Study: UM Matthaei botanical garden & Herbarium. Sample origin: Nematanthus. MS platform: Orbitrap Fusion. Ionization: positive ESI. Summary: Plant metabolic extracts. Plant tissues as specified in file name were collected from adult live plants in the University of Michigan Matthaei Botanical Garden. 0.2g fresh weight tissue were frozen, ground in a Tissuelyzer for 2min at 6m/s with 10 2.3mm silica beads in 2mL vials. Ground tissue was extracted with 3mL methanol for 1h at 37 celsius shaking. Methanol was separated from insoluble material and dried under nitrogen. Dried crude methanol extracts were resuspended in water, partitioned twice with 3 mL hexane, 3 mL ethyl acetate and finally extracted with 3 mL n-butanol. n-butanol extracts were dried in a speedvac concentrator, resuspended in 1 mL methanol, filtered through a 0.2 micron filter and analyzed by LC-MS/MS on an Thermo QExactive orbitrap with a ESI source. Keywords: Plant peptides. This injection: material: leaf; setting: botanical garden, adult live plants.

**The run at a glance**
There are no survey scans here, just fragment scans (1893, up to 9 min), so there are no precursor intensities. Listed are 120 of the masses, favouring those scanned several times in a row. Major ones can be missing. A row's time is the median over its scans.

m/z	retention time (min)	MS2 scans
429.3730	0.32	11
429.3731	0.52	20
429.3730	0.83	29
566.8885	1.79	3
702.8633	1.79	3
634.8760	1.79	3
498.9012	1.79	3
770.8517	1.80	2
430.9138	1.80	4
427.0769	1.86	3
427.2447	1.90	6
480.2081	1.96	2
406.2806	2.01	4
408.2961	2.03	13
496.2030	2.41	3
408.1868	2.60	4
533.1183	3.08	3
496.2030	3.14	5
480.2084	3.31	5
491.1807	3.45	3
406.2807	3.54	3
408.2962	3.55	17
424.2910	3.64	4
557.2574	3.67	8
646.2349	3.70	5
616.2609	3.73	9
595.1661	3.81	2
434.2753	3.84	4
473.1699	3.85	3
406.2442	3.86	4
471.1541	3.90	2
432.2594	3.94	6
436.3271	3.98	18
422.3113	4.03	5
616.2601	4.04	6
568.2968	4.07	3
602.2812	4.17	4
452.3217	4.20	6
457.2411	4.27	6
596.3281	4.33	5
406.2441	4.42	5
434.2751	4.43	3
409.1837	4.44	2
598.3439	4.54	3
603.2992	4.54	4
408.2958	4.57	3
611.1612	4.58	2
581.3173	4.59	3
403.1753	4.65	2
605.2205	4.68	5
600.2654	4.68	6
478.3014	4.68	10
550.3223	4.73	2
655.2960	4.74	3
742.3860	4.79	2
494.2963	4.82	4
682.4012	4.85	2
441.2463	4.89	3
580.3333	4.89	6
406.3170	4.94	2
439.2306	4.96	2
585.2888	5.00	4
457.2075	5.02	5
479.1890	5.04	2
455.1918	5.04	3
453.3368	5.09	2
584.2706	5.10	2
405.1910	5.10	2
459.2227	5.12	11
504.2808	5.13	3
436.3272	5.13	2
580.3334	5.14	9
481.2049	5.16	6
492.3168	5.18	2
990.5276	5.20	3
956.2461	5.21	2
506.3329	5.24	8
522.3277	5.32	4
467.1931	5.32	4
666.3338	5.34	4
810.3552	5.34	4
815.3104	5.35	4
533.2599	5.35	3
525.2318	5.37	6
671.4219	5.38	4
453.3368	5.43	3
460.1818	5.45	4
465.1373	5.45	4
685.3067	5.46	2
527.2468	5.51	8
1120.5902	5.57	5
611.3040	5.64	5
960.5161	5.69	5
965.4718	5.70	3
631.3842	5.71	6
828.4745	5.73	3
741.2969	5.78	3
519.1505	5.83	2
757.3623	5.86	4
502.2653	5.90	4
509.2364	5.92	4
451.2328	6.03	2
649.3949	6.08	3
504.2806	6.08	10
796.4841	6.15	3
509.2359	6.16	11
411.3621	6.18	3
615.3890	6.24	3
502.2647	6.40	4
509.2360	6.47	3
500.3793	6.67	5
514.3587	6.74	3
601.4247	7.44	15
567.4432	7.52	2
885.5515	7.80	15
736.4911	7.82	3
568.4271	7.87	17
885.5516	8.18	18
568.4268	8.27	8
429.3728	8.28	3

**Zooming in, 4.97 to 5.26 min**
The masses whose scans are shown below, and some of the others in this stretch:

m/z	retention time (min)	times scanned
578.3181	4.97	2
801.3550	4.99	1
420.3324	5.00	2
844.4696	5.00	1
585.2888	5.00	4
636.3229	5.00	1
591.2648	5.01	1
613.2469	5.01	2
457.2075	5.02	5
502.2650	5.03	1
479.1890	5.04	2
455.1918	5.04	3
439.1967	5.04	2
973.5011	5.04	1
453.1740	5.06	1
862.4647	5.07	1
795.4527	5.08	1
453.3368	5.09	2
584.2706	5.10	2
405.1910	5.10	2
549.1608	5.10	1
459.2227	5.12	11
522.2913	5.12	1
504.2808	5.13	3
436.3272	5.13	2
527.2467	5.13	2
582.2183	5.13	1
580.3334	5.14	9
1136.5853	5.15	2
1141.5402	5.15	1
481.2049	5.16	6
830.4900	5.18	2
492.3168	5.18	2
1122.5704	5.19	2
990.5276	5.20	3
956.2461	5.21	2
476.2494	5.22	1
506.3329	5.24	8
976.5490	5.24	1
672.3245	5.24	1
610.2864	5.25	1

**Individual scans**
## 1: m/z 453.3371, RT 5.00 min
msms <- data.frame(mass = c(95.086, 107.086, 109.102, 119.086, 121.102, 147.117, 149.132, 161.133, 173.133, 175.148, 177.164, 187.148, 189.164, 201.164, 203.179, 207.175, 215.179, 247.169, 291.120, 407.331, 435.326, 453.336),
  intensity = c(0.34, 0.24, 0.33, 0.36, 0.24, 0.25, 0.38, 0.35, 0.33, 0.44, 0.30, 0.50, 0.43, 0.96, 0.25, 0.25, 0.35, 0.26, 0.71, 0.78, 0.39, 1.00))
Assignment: The ion is C30H45O3+. Class: Prenol lipids.
Peak formulas, by exact mass:
  95.086: C7H11+
  107.086: C8H11+
  109.102: C8H13+
  119.086: C9H11+
  121.102: C9H13+
  147.117: C11H15+
  149.132: C11H17+
  161.133: C12H17+
  173.133: C13H17+
  175.148: C13H19+
  177.164: C13H21+
  187.148: C14H19+
  189.164: C14H21+
  201.164: C15H21+
  203.179: C15H23+
  207.175: C14H23O+
  215.179: C16H23+
  247.169: C16H23O2+
  407.331: C29H43O+ (loss of CH2O2)
  435.326: C30H43O2+ (loss of H2O)
  453.336: C30H45O3+ precursor

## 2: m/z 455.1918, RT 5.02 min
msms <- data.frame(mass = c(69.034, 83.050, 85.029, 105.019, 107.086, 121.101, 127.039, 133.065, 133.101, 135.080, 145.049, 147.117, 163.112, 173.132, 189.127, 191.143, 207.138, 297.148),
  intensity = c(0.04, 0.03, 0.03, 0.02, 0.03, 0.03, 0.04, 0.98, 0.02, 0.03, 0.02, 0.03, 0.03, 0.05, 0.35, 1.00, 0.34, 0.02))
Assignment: Best ion formula, uncertain: C22H31O10+.
Peak formulas, by exact mass:
  127.039: C6H7O3+
  133.065: C9H9O+
  173.132: C13H17+
  189.127: C13H17O+
  191.143: C13H19O+
  207.138: C13H19O2+

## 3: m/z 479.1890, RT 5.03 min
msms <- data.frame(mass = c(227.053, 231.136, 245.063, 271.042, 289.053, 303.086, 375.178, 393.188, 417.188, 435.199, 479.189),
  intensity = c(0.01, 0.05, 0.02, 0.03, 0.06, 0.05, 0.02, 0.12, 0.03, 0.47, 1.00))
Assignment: C22H32NaO10+; most likely C22H32O10 as [M+Na]+. No structure assigned.
Peak formulas, by exact mass:
  231.136: C13H20NaO2+
  271.042: C9H12NaO8+
  289.053: C9H14NaO9+
  393.188: C19H30NaO7+ (loss of C3H2O3)
  417.188: C21H30NaO7+ (loss of CH2O3)
  435.199: C21H32NaO8+ (loss of CO2)
  479.189: C22H32NaO10+ precursor
Chance of each structure for C22H32O10 [M+Na]+:
  CC1=CC(=O)CC(C)(C)C1C=CC(C)OC1OC(COC(=O)CC(=O)O)C(O)C(O)C1O (in silico): 0.16
  something else: 0.84

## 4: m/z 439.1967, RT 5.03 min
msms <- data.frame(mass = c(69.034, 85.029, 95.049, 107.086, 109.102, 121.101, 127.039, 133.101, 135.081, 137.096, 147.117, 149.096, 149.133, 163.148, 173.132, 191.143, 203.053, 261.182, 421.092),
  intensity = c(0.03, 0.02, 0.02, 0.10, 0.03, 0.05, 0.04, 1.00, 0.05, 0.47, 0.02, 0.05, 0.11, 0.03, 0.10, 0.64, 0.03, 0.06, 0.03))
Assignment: The ion is C22H31O9+.
Peak formulas, by exact mass:
  107.086: C8H11+
  121.101: C9H13+
  127.039: C6H7O3+
  133.101: C10H13+
  135.081: C9H11O+
  137.096: C9H13O+
  149.096: C10H13O+
  149.133: C11H17+
  173.132: C13H17+
  191.143: C13H19O+

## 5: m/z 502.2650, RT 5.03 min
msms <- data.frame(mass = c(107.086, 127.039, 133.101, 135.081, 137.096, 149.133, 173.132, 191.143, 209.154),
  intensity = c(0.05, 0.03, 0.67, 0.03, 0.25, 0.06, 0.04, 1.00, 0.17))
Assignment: C24H40NO10+; most likely C24H36O10 as [M+NH4]+. No structure assigned.
Peak formulas, by exact mass:
  107.086: C8H11+
  133.101: C10H13+
  137.096: C9H13O+
  149.133: C11H17+
  173.132: C13H17+
  191.143: C13H19O+
  209.154: C13H21O2+

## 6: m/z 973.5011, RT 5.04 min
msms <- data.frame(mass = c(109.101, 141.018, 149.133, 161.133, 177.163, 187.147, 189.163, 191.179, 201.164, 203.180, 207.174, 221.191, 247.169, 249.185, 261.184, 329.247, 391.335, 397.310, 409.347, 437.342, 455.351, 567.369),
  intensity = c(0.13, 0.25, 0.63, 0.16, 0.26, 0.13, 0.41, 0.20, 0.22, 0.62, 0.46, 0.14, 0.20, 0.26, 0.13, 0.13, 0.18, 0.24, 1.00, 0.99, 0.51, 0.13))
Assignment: [M+H]+ of C48H76O20; a weak lead is CC1(C)CCC2(C(=O)OC3OC(CO)C(O)C(O)C3O)CCC3(C)C(=CCC4C5(C)CCC(OC6OC(CO)C(O)C(OC7OC(C(=O)O)C(O)C(O)C7O)C6O)C(C)(CO)C5CCC43C)C2C1 or something close to it. Class: Prenol lipids.
Peak formulas, by exact mass:
  109.101: C8H13+
  141.018: C6H5O4+
  149.133: C11H17+
  161.133: C12H17+
  177.163: C13H21+
  187.147: C14H19+
  189.163: C14H21+
  191.179: C14H23+
  201.164: C15H21+
  203.180: C15H23+
  207.174: C14H23O+
  221.191: C15H25O+
  247.169: C16H23O2+
  249.185: C16H25O2+
  261.184: C17H25O2+
  329.247: C22H33O2+
  391.335: C29H43+
  397.310: C27H41O2+
  409.347: C29H45O+
  437.342: C30H45O2+
  455.351: C30H47O3+
  567.369: C35H51O6+

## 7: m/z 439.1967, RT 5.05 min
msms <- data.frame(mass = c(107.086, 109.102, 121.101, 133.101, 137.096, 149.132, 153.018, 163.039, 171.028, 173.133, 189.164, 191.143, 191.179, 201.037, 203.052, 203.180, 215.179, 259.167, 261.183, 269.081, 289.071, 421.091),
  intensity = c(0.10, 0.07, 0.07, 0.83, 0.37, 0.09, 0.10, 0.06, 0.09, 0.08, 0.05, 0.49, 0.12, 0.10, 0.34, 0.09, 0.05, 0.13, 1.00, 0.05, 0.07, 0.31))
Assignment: The ion is C22H31O9+. This scan alone may not settle the call.
Peak formulas, by exact mass:
  107.086: C8H11+
  109.102: C8H13+
  121.101: C9H13+
  133.101: C10H13+
  137.096: C9H13O+
  149.132: C11H17+
  153.018: C7H5O4+
  163.039: C9H7O3+
  171.028: C7H7O5+
  173.133: C13H17+
  189.164: C14H21+
  191.143: C13H19O+
  191.179: C14H23+
  203.180: C15H23+
  215.179: C16H23+

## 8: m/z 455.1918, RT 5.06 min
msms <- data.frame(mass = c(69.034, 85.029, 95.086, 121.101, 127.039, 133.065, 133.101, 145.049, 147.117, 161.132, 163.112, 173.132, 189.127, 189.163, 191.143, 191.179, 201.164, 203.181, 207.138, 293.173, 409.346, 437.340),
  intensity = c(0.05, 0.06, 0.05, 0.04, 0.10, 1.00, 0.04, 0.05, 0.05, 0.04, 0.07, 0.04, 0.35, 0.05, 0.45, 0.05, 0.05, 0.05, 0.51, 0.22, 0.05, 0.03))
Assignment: Best ion formula, uncertain: C22H31O10+.
Peak formulas, by exact mass:
  69.034: C4H5O+
  85.029: C4H5O2+
  95.086: C7H11+
  121.101: C9H13+
  127.039: C6H7O3+
  133.065: C9H9O+
  145.049: C6H9O4+
  147.117: C11H15+
  161.132: C12H17+
  163.112: C11H15O+
  189.127: C13H17O+
  189.163: C14H21+
  191.143: C13H19O+
  191.179: C14H23+
  201.164: C15H21+
  207.138: C13H19O2+

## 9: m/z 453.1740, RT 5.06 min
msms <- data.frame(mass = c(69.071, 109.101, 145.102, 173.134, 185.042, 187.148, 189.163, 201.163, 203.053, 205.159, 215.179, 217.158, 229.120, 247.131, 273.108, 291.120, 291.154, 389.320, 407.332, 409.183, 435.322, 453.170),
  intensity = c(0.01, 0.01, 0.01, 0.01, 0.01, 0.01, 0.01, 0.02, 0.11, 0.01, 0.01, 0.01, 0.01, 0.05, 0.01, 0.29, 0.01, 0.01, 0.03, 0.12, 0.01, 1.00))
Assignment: C20H30NaO10+; most likely C20H30O10 as [M+Na]+. No structure assigned.
Peak formulas, by exact mass:
  185.042: C6H10NaO5+
  201.163: C15H21+
  203.053: C6H12NaO6+
  229.120: C13H18NaO2+
  247.131: C13H20NaO3+
  291.120: C14H20NaO5+
  409.183: C19H30NaO8+ (loss of CO2)
  453.170: C20H30NaO10+ precursor

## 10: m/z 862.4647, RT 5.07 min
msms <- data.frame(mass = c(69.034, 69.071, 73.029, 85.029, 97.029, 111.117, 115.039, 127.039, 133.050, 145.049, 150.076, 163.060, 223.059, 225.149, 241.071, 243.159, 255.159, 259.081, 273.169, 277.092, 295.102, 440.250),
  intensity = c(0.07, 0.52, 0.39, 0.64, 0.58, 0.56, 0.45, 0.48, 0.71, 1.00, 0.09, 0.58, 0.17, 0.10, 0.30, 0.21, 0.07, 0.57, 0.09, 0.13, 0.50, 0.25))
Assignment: Best ion formula, uncertain: C38H72NO20+.
Peak formulas, by exact mass:
  69.034: C4H5O+
  69.071: C5H9+
  73.029: C3H5O2+
  85.029: C4H5O2+
  97.029: C5H5O2+
  111.117: C8H15+
  115.039: C5H7O3+
  127.039: C6H7O3+
  133.050: C5H9O4+
  145.049: C6H9O4+
  150.076: C5H12NO4+
  163.060: C6H11O5+
  223.059: C11H11O5+
  225.149: C13H21O3+
  241.071: C11H13O6+
  243.159: C13H23O4+
  255.159: C14H23O4+
  259.081: C11H15O7+
  273.169: C14H25O5+
  277.092: C11H17O8+
  295.102: C11H19O9+
  440.250: C19H38NO10+

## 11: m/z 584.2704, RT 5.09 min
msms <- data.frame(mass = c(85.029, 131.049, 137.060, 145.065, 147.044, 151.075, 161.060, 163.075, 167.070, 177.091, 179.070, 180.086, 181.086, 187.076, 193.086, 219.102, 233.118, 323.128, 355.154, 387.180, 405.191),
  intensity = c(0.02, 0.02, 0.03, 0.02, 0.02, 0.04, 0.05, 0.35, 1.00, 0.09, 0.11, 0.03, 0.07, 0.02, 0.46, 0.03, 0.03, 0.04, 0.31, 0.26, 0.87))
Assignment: C28H42NO12+; most likely C28H38O12 as [M+NH4]+. No structure assigned.
Peak formulas, by exact mass:
  151.075: C9H11O2+
  161.060: C10H9O2+
  163.075: C10H11O2+
  167.070: C9H11O3+
  177.091: C11H13O2+
  179.070: C10H11O3+
  181.086: C10H13O3+
  193.086: C11H13O3+
  387.180: C22H27O6+
  405.191: C22H29O7+

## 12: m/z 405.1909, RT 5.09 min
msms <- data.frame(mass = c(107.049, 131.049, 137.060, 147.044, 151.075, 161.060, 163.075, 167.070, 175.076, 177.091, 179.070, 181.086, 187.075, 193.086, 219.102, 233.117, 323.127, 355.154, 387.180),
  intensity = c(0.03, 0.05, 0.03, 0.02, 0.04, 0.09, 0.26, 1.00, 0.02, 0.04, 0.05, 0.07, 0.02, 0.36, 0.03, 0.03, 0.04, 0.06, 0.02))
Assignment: The ion is C22H29O7+.
Peak formulas, by exact mass:
  131.049: C9H7O+
  161.060: C10H9O2+
  163.075: C10H11O2+
  167.070: C9H11O3+
  179.070: C10H11O3+
  181.086: C10H13O3+
  193.086: C11H13O3+
  355.154: C21H23O5+

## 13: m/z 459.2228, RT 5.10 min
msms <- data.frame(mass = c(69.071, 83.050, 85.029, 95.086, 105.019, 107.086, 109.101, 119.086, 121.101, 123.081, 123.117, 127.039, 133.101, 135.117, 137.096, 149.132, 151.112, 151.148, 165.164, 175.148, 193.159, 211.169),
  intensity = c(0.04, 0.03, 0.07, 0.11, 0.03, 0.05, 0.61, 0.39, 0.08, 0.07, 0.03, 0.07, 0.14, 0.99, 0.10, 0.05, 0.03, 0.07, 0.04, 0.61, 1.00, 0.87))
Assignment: [M+H]+ of C22H34O10; a weak lead is CC1=CC(=O)CC(C)(C)C1CCC(C)OC1OC(COC(=O)CC(=O)O)C(O)C(O)C1O or something close to it. Class: Fatty Acyls.
Peak formulas, by exact mass:
  85.029: C4H5O2+
  95.086: C7H11+
  107.086: C8H11+
  109.101: C8H13+
  119.086: C9H11+
  121.101: C9H13+
  123.081: C8H11O+
  127.039: C6H7O3+
  133.101: C10H13+
  135.117: C10H15+
  137.096: C9H13O+
  149.132: C11H17+
  151.148: C11H19+
  175.148: C13H19+
  193.159: C13H21O+
  211.169: C13H23O2+

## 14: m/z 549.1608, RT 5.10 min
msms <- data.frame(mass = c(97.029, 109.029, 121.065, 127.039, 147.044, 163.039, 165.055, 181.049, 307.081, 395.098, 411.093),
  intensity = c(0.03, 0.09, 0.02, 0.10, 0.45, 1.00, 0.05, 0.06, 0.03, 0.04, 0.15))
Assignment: C26H29O13+; most likely C26H28O13 as [M+H]+. No structure assigned.
Peak formulas, by exact mass:
  109.029: C6H5O2+
  127.039: C6H7O3+
  147.044: C9H7O2+
  163.039: C9H7O3+
  165.055: C9H9O3+
  181.049: C9H9O4+
  411.093: C18H19O11+

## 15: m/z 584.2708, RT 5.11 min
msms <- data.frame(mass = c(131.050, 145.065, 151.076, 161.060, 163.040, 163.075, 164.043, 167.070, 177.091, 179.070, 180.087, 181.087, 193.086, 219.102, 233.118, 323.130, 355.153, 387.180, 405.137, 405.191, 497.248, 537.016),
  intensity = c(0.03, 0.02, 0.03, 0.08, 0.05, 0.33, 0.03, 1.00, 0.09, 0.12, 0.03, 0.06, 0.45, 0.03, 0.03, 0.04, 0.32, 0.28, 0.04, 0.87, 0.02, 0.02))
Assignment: C28H42NO12+; most likely C28H38O12 as [M+NH4]+. No structure assigned.
Peak formulas, by exact mass:
  161.060: C10H9O2+
  163.040: C9H7O3+
  163.075: C10H11O2+
  167.070: C9H11O3+
  177.091: C11H13O2+
  179.070: C10H11O3+
  181.087: C10H13O3+
  193.086: C11H13O3+
  387.180: C22H27O6+
  405.191: C22H29O7+

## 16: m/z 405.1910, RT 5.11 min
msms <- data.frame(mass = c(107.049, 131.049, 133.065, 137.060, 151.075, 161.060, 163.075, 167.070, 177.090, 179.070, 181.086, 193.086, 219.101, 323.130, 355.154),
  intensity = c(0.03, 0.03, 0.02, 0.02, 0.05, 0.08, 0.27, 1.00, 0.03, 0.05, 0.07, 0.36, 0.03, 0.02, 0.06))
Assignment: The ion is C22H29O7+.
Peak formulas, by exact mass:
  151.075: C9H11O2+
  161.060: C10H9O2+
  163.075: C10H11O2+
  167.070: C9H11O3+
  179.070: C10H11O3+
  181.086: C10H13O3+
  193.086: C11H13O3+
  355.154: C21H23O5+

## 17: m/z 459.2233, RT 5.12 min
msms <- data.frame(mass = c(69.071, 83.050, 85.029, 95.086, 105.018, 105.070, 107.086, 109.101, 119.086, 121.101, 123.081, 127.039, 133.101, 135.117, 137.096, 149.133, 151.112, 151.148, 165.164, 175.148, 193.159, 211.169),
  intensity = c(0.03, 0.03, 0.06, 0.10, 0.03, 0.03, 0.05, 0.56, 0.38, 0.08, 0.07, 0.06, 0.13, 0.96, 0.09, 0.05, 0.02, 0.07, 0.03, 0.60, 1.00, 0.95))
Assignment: [M+H]+ of C22H34O10; a weak lead is CC1=CC(=O)CC(C)(C)C1CCC(C)OC1OC(COC(=O)CC(=O)O)C(O)C(O)C1O or something close to it. Class: Fatty Acyls.
Peak formulas, by exact mass:
  85.029: C4H5O2+
  95.086: C7H11+
  107.086: C8H11+
  109.101: C8H13+
  119.086: C9H11+
  121.101: C9H13+
  123.081: C8H11O+
  127.039: C6H7O3+
  133.101: C10H13+
  135.117: C10H15+
  137.096: C9H13O+
  149.133: C11H17+
  151.148: C11H19+
  175.148: C13H19+
  193.159: C13H21O+
  211.169: C13H23O2+

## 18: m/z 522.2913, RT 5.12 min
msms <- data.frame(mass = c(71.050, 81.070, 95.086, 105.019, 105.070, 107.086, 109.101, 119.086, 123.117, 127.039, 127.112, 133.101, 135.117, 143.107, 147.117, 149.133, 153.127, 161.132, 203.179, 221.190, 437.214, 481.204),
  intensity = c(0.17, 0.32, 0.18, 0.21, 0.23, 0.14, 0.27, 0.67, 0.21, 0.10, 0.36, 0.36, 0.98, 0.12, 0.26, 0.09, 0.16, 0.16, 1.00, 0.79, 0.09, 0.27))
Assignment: C24H44NO11+; most likely C24H40O11 as [M+NH4]+. No structure assigned.
Peak formulas, by exact mass:
  71.050: C4H7O+
  81.070: C6H9+
  95.086: C7H11+
  105.019: C3H5O4+
  105.070: C8H9+
  107.086: C8H11+
  109.101: C8H13+
  119.086: C9H11+
  123.117: C9H15+
  127.039: C6H7O3+
  127.112: C8H15O+
  133.101: C10H13+
  135.117: C10H15+
  143.107: C8H15O2+
  147.117: C11H15+
  149.133: C11H17+
  153.127: C10H17O+
  161.132: C12H17+
  203.179: C15H23+
  221.190: C15H25O+

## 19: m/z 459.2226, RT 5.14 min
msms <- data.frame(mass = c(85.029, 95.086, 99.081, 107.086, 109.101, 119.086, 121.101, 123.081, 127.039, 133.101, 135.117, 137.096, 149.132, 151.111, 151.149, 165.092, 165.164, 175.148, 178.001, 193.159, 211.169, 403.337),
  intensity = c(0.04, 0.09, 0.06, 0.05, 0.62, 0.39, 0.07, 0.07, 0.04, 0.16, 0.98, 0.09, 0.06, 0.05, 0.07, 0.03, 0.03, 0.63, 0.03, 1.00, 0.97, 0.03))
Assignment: [M+H]+ of C22H34O10; a weak lead is CC1=CC(=O)CC(C)(C)C1CCC(C)OC1OC(COC(=O)CC(=O)O)C(O)C(O)C1O or something close to it. Class: Fatty Acyls.
Peak formulas, by exact mass:
  85.029: C4H5O2+
  95.086: C7H11+
  99.081: C6H11O+
  107.086: C8H11+
  109.101: C8H13+
  119.086: C9H11+
  121.101: C9H13+
  123.081: C8H11O+
  133.101: C10H13+
  135.117: C10H15+
  137.096: C9H13O+
  149.132: C11H17+
  151.111: C10H15O+
  151.149: C11H19+
  175.148: C13H19+
  193.159: C13H21O+
  211.169: C13H23O2+

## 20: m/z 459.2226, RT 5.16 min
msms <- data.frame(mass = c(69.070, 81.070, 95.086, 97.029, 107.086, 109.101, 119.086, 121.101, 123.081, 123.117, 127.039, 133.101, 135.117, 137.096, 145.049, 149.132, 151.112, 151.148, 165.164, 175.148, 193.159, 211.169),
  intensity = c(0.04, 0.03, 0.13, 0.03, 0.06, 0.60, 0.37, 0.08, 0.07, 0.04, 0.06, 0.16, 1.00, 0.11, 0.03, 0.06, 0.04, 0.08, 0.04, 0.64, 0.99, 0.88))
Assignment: [M+H]+ of C22H34O10; a weak lead is CC1=CC(=O)CC(C)(C)C1CCC(C)OC1OC(COC(=O)CC(=O)O)C(O)C(O)C1O or something close to it. Class: Fatty Acyls.
Peak formulas, by exact mass:
  95.086: C7H11+
  107.086: C8H11+
  109.101: C8H13+
  119.086: C9H11+
  121.101: C9H13+
  123.081: C8H11O+
  127.039: C6H7O3+
  133.101: C10H13+
  135.117: C10H15+
  137.096: C9H13O+
  149.132: C11H17+
  151.148: C11H19+
  175.148: C13H19+
  193.159: C13H21O+
  211.169: C13H23O2+

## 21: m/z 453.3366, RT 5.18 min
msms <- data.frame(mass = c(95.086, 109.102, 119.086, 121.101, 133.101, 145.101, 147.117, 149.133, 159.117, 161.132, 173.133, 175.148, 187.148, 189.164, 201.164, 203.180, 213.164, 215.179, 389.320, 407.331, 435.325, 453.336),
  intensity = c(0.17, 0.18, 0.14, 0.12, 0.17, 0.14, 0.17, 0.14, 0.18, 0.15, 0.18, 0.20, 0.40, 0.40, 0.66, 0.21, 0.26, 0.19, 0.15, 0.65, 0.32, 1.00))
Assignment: The ion is C30H45O3+.
Peak formulas, by exact mass:
  95.086: C7H11+
  109.102: C8H13+
  119.086: C9H11+
  121.101: C9H13+
  133.101: C10H13+
  145.101: C11H13+
  147.117: C11H15+
  149.133: C11H17+
  159.117: C12H15+
  161.132: C12H17+
  173.133: C13H17+
  175.148: C13H19+
  187.148: C14H19+
  189.164: C14H21+
  201.164: C15H21+
  203.180: C15H23+
  213.164: C16H21+
  215.179: C16H23+
  389.320: C29H41+ (loss of CH2O2 + H2O)
  407.331: C29H43O+ (loss of CH2O2)
  435.325: C30H43O2+ (loss of H2O)
  453.336: C30H45O3+ precursor

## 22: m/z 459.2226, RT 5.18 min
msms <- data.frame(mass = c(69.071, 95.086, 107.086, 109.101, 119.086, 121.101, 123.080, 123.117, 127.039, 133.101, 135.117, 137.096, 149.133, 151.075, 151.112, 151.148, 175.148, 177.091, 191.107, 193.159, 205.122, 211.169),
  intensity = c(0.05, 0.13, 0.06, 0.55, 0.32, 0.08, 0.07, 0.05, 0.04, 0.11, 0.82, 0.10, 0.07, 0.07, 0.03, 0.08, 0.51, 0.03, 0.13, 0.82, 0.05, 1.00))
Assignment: [M+H]+ of C22H34O10; a weak lead is CC1=CC(=O)CC(C)(C)C1CCC(C)OC1OC(COC(=O)CC(=O)O)C(O)C(O)C1O or something close to it. Class: Fatty Acyls.
Peak formulas, by exact mass:
  69.071: C5H9+
  95.086: C7H11+
  107.086: C8H11+
  109.101: C8H13+
  119.086: C9H11+
  121.101: C9H13+
  123.080: C8H11O+
  123.117: C9H15+
  127.039: C6H7O3+
  133.101: C10H13+
  135.117: C10H15+
  137.096: C9H13O+
  149.133: C11H17+
  151.075: C9H11O2+
  151.148: C11H19+
  175.148: C13H19+
  191.107: C12H15O2+
  193.159: C13H21O+
  205.122: C13H17O2+
  211.169: C13H23O2+

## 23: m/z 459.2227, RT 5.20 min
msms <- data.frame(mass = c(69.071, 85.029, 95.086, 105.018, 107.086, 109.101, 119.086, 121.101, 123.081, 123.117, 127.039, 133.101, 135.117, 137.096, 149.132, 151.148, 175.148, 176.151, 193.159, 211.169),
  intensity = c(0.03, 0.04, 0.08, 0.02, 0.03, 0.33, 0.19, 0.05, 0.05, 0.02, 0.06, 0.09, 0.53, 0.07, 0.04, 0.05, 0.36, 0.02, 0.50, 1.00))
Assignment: [M+H]+ of C22H34O10; a weak lead is CC1=CC(=O)CC(C)(C)C1CCC(C)OC1OC(COC(=O)CC(=O)O)C(O)C(O)C1O or something close to it. Class: Fatty Acyls.
Peak formulas, by exact mass:
  95.086: C7H11+
  109.101: C8H13+
  119.086: C9H11+
  121.101: C9H13+
  123.081: C8H11O+
  127.039: C6H7O3+
  133.101: C10H13+
  135.117: C10H15+
  137.096: C9H13O+
  151.148: C11H19+
  175.148: C13H19+
  193.159: C13H21O+
  211.169: C13H23O2+

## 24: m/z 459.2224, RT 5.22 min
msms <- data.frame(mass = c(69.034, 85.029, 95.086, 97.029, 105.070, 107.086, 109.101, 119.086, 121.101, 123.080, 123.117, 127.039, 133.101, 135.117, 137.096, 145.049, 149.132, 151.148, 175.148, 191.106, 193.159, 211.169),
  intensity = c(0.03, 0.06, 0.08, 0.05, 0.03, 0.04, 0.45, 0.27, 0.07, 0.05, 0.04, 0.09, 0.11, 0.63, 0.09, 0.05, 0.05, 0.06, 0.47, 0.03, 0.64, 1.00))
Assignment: [M+H]+ of C22H34O10; a weak lead is CC1=CC(=O)CC(C)(C)C1CCC(C)OC1OC(COC(=O)CC(=O)O)C(O)C(O)C1O or something close to it. Class: Fatty Acyls.
Peak formulas, by exact mass:
  85.029: C4H5O2+
  95.086: C7H11+
  97.029: C5H5O2+
  107.086: C8H11+
  109.101: C8H13+
  119.086: C9H11+
  121.101: C9H13+
  123.080: C8H11O+
  127.039: C6H7O3+
  133.101: C10H13+
  135.117: C10H15+
  137.096: C9H13O+
  145.049: C6H9O4+
  149.132: C11H17+
  151.148: C11H19+
  175.148: C13H19+
  193.159: C13H21O+
  211.169: C13H23O2+

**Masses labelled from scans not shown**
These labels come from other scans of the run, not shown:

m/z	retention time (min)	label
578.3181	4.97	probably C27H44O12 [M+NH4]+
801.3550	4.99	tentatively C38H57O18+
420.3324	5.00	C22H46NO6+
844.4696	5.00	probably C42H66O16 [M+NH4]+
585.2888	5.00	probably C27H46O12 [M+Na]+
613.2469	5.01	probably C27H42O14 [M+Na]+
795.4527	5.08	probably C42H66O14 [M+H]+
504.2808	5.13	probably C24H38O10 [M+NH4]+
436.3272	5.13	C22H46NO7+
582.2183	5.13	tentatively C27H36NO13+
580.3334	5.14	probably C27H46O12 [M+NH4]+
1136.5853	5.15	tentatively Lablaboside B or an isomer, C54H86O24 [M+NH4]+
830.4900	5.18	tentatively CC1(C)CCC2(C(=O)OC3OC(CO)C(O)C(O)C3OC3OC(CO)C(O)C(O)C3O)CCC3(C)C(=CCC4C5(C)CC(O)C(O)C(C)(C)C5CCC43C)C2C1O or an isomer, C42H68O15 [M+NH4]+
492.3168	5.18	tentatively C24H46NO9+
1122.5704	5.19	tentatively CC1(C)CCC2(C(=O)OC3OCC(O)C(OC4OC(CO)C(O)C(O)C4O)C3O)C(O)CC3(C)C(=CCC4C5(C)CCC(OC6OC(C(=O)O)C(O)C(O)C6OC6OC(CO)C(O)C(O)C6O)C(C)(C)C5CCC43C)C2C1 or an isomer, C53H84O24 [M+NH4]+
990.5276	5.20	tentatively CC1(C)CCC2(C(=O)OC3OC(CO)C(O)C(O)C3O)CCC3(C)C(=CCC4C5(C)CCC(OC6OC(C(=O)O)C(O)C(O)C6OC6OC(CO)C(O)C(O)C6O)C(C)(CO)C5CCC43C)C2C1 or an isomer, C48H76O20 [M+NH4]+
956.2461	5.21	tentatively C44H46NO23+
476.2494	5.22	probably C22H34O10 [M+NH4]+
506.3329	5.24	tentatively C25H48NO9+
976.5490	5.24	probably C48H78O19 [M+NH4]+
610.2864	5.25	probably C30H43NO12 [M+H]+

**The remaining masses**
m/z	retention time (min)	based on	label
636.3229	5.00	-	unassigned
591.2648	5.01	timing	probably [M+H]+ of the molecule that gives 613.2469 (C27H42O14)
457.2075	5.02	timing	probably [M+H]+ of the molecule that gives 479.1890 (C22H32O10)
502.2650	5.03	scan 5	probably C24H36O10 [M+NH4]+
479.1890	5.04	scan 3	probably C22H32O10 [M+Na]+
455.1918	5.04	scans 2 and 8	tentatively C22H31O10+
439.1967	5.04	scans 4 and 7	C22H31O9+
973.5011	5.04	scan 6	tentatively CC1(C)CCC2(C(=O)OC3OC(CO)C(O)C(O)C3O)CCC3(C)C(=CCC4C5(C)CCC(OC6OC(CO)C(O)C(OC7OC(C(=O)O)C(O)C(O)C7O)C6O)C(C)(CO)C5CCC43C)C2C1 or an isomer, C48H76O20 [M+H]+
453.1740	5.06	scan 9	probably C20H30O10 [M+Na]+
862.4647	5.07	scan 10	tentatively C38H72NO20+
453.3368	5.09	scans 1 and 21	C30H45O3+
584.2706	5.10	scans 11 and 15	probably C28H38O12 [M+NH4]+
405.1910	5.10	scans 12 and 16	C22H29O7+
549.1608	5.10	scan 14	probably C26H28O13 [M+H]+
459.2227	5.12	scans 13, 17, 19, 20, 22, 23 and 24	tentatively CC1=CC(=O)CC(C)(C)C1CCC(C)OC1OC(COC(=O)CC(=O)O)C(O)C(O)C1O or an isomer, C22H34O10 [M+H]+
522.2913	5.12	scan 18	probably C24H40O11 [M+NH4]+
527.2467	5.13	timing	probably [M+Na]+ of the molecule that gives 522.2913 (C24H40O11)
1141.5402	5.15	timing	probably [M+Na]+ of the molecule that gives 1136.5853 (tentatively Lablaboside B or an isomer)
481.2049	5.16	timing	probably [M+Na]+ of the molecule that gives 459.2227 (C22H34O10)
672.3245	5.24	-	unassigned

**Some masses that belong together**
- At 5.01 min, 2 masses probably come from one molecule, C27H42O14: 613.2469 [M+Na]+ and 591.2648 [M+H]+.
- At 5.04 min, 2 masses probably come from one molecule, C22H32O10: 479.1890 [M+Na]+ and 457.2075 [M+H]+.
- At 5.12 min, 2 masses probably come from one molecule, tentatively CC1=CC(=O)CC(C)(C)C1CCC(C)OC1OC(COC(=O)CC(=O)O)C(O)C(O)C1O or an isomer (C22H34O10): 459.2227 [M+H]+ and 481.2049 [M+Na]+.
- At 5.12 min, 2 masses probably come from one molecule, C24H40O11: 522.2913 [M+NH4]+ and 527.2467 [M+Na]+.
- At 5.15 min, 2 masses probably come from one molecule, tentatively Lablaboside B or an isomer (C54H86O24): 1136.5853 [M+NH4]+ and 1141.5402 [M+Na]+.